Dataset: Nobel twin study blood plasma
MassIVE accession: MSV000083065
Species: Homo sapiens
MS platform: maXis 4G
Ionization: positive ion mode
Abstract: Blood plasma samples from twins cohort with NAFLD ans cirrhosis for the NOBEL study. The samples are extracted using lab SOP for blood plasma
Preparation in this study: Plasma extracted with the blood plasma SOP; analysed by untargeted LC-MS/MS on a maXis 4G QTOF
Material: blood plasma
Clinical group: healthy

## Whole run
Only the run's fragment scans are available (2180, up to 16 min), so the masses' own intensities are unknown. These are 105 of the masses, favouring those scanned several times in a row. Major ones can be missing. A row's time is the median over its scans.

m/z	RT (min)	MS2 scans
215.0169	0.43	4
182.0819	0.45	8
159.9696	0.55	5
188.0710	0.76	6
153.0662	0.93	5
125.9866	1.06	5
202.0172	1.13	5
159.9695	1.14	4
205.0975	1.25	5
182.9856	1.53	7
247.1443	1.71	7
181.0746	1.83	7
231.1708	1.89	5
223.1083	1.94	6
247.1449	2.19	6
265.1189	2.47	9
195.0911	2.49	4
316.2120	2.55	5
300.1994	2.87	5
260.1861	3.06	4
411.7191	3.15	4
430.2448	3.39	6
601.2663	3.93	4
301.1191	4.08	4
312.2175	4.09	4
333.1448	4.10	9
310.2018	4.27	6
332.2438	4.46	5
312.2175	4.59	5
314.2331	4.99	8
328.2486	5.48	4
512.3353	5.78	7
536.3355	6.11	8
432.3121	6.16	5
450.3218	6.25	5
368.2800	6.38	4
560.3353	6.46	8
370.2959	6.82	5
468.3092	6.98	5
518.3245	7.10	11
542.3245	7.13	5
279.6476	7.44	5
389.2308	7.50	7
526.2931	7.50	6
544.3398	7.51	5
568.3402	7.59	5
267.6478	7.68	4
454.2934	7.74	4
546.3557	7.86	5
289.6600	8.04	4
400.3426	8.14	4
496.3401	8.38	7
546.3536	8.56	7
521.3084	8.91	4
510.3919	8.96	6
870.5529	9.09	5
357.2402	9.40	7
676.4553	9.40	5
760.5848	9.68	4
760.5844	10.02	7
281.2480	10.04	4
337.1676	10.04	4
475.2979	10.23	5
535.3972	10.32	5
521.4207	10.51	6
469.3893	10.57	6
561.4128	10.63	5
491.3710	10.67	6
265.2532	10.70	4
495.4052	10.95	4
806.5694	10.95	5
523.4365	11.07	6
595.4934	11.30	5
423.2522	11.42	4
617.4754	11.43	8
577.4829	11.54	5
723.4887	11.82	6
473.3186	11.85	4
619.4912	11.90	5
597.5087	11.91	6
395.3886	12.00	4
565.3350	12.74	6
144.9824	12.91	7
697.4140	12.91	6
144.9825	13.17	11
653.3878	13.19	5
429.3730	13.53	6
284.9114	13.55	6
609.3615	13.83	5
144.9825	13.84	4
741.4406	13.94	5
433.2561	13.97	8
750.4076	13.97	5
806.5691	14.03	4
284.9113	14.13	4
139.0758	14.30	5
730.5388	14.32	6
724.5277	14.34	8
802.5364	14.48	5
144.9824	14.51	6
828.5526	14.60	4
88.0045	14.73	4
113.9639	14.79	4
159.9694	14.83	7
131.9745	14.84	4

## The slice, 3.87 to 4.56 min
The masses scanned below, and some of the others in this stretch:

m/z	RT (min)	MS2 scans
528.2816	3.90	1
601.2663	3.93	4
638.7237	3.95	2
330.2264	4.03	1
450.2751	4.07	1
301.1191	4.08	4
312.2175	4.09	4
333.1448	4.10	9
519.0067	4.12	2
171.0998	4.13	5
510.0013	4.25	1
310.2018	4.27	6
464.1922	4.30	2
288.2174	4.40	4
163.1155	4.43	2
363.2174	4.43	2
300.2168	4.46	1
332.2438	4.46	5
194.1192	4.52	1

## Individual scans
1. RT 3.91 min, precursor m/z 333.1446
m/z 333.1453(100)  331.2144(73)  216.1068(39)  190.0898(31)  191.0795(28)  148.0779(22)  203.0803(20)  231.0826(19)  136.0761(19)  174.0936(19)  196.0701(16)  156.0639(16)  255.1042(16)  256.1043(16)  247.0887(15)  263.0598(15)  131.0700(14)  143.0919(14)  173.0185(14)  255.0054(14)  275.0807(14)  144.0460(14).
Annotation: Ion formula probably C17H21N2O5+. A better scan would help confirm this. Much of the strong signal is not assigned to this ion.

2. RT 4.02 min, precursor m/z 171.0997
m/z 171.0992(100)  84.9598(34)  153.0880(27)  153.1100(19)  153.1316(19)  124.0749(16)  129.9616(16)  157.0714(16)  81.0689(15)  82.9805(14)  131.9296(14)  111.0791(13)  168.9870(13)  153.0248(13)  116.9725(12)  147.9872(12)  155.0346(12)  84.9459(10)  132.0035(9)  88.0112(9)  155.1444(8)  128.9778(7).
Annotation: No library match. No confident formula. Mass differences fit C2H4O2 to 111.0791.

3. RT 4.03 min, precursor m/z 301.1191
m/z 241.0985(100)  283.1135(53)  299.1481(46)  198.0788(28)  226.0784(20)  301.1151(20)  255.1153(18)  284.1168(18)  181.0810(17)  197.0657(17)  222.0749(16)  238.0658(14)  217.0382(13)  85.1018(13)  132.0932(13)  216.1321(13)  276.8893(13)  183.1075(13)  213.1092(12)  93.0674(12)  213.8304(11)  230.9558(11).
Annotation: Ion formula probably C16H17N2O4+.

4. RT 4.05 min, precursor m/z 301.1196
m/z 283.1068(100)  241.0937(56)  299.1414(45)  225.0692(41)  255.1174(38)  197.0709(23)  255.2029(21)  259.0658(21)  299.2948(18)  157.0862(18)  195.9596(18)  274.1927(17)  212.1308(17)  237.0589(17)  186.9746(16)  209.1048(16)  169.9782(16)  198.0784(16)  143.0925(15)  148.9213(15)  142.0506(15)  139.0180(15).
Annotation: Ion formula probably C16H17N2O4+. Much of the strong signal is not assigned to this ion.

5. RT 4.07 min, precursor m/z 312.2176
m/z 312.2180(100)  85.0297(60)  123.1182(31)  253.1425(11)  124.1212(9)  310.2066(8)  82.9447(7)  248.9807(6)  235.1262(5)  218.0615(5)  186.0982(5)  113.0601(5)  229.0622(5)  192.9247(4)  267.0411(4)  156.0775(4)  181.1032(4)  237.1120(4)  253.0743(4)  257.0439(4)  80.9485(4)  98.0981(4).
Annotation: Ion formula probably C17H30NO4+.

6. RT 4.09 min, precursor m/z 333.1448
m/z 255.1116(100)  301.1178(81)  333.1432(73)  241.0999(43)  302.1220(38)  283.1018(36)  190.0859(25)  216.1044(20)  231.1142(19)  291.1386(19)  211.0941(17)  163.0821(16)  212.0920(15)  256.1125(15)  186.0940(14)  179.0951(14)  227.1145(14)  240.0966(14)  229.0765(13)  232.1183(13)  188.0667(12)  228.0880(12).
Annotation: Ion formula probably C17H21N2O5+.

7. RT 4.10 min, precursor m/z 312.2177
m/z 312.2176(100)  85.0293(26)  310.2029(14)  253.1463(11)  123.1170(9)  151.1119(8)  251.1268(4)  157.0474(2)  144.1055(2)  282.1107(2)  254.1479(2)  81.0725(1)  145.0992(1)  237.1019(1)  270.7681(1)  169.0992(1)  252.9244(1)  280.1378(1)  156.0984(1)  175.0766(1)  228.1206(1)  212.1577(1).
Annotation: Ion formula probably C17H30NO4+. A better scan would help confirm this. Estimated probability 0.89.
Peaks: 312.2176: precursor; 151.1119: C10H15O+; 123.1170: C9H15+; 85.0293: C4H5O2+

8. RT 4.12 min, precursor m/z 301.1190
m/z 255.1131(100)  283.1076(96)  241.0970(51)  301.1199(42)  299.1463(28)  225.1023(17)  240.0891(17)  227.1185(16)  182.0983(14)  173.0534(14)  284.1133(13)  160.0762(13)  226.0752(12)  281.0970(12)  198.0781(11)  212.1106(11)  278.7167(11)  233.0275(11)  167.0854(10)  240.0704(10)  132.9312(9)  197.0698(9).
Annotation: Composition C16H17N2O4+; not identified further. Estimated probability 0.99.
Peaks: 301.1199: precursor; 283.1076: C16H15N2O3+ (H2O lost); 255.1131: C15H15N2O2+ (CH2O2 lost); 241.0970: C14H13N2O2+ (C2H4O2 lost); 240.0891: C14H12N2O2+•; 227.1185: C14H15N2O+ (C2H2O3 lost); 226.0752: C13H10N2O2+•; 225.1023: C14H13N2O+ (C2H4O3 lost); 167.0854: C13H11+; 160.0762: C10H10NO+

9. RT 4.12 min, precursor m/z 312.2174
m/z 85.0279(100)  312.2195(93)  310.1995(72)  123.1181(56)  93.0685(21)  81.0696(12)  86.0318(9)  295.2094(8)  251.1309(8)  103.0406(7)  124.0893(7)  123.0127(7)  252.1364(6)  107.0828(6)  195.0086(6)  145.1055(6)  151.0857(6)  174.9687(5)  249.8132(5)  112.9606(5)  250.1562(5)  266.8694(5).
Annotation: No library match. No confident formula. Fragments with one fitting formula: 85.0279 C4H5O2+, 81.0696 C6H9+.

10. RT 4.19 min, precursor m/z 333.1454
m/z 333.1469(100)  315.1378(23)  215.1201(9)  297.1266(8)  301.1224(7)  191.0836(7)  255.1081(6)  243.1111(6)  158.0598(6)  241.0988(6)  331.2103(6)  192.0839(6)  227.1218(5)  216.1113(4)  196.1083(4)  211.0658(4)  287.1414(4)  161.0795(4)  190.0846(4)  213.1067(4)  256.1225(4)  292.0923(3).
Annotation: Composition C17H21N2O5+; not identified further. A better scan would help confirm this.

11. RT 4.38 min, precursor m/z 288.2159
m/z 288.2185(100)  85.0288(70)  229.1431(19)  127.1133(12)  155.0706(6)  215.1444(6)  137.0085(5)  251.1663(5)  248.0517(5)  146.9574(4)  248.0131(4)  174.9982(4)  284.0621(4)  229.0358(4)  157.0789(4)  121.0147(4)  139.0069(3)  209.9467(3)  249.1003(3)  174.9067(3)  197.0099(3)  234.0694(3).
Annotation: Ion formula probably C15H30NO4+. Estimated probability 0.84. Likely class: Fatty Acyls.
Peaks: 288.2185: precursor; 229.1431: C12H21O4+ (C3H9N lost); 155.0706: C8H11O3+; 85.0288: C4H5O2+

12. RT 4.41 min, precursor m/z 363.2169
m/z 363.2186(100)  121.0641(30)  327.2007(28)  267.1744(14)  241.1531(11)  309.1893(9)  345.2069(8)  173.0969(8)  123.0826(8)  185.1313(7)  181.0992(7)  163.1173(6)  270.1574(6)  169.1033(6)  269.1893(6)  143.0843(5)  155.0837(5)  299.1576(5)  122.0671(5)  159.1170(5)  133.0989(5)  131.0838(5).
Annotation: [M+H]+ of C21H30O5; a weak lead is Hydrocortisone, CC12CCC(=O)C=C1CCC1C2C(O)CC2(C)C1CCC2(O)C(=O)CO or something close to it.

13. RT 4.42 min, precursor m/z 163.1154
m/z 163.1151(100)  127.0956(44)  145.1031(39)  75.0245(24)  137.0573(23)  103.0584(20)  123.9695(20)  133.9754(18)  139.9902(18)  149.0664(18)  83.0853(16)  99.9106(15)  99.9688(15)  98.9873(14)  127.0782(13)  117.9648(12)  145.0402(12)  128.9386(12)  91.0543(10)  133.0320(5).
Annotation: Ion formula probably C8H19OS+. A better scan would help confirm this.

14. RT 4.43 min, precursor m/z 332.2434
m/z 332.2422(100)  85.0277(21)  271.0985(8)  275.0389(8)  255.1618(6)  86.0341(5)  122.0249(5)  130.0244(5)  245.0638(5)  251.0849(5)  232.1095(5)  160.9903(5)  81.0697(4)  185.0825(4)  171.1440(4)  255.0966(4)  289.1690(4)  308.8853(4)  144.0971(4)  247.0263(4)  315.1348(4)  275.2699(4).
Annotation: Composition C17H34NO5+; not identified further. A better scan would help confirm this.

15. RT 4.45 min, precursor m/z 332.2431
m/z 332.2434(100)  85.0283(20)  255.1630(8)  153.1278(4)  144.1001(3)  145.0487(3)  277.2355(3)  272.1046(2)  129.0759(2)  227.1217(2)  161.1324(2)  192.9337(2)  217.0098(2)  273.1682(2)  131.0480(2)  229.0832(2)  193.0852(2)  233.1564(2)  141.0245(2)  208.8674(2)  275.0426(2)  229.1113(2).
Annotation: Composition C17H34NO5+; not identified further.

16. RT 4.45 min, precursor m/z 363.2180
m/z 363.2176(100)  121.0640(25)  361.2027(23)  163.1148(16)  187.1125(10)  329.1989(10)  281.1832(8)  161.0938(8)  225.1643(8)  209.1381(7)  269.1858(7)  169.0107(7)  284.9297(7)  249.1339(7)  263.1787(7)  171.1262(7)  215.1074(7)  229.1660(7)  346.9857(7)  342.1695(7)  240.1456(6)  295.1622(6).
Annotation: Composition C21H31O5+; not identified further. A better scan would help confirm this.

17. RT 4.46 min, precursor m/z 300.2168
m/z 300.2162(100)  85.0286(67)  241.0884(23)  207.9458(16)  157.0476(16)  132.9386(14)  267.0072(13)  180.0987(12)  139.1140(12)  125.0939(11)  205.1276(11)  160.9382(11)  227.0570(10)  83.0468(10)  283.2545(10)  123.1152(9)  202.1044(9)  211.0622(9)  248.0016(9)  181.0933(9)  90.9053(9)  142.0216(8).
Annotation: Ion formula probably C16H30NO4+.

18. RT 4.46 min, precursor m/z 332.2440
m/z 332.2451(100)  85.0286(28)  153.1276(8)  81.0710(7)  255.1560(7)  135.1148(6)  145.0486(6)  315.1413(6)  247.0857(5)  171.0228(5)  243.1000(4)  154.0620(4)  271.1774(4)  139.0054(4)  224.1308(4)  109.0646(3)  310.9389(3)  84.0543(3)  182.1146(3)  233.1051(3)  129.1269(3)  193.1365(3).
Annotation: Ion formula probably C17H34NO5+.

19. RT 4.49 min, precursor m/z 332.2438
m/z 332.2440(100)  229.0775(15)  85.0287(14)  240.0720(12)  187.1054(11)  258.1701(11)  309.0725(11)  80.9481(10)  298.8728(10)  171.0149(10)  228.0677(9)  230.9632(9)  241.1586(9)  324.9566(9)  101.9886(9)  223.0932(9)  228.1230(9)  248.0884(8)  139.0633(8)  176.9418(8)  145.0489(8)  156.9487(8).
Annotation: Composition C17H34NO5+; not identified further. A better scan would help confirm this.

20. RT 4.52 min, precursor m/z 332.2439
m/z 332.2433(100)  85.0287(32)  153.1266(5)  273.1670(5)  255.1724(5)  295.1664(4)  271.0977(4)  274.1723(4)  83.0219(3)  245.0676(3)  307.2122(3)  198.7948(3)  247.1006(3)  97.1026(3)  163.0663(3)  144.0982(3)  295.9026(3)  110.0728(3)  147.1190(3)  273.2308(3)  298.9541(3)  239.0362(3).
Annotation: Ion formula probably C17H34NO5+.

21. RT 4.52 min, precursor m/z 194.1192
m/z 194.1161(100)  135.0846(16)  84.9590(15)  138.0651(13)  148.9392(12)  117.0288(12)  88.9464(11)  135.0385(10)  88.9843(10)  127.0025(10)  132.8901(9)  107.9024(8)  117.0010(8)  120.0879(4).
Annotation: Reads as inorganic or metal-containing ion. A better scan would help confirm this. Estimated probability 0.78.

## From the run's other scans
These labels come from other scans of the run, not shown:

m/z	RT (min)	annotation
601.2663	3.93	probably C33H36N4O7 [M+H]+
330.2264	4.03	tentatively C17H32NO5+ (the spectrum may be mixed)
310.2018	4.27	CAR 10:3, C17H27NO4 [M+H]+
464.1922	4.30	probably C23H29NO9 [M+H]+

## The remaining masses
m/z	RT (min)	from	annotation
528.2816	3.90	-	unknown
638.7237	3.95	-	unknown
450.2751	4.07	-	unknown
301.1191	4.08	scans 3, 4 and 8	tentatively C16H17N2O4+
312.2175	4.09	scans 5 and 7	tentatively C17H30NO4+
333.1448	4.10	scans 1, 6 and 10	tentatively C17H21N2O5+ (the spectrum may be mixed)
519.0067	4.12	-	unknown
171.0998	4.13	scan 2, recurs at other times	unknown (perhaps background, or a peak's tail)
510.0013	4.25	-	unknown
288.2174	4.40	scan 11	tentatively C15H30NO4+
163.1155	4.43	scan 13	tentatively C8H19OS+
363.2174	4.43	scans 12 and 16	tentatively Hydrocortisone or an isomer, C21H30O5 [M+H]+
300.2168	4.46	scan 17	tentatively C16H30NO4+
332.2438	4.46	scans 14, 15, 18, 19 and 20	probably C17H34NO5+
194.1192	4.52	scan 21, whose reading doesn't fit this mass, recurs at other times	unknown (perhaps background, or a peak's tail)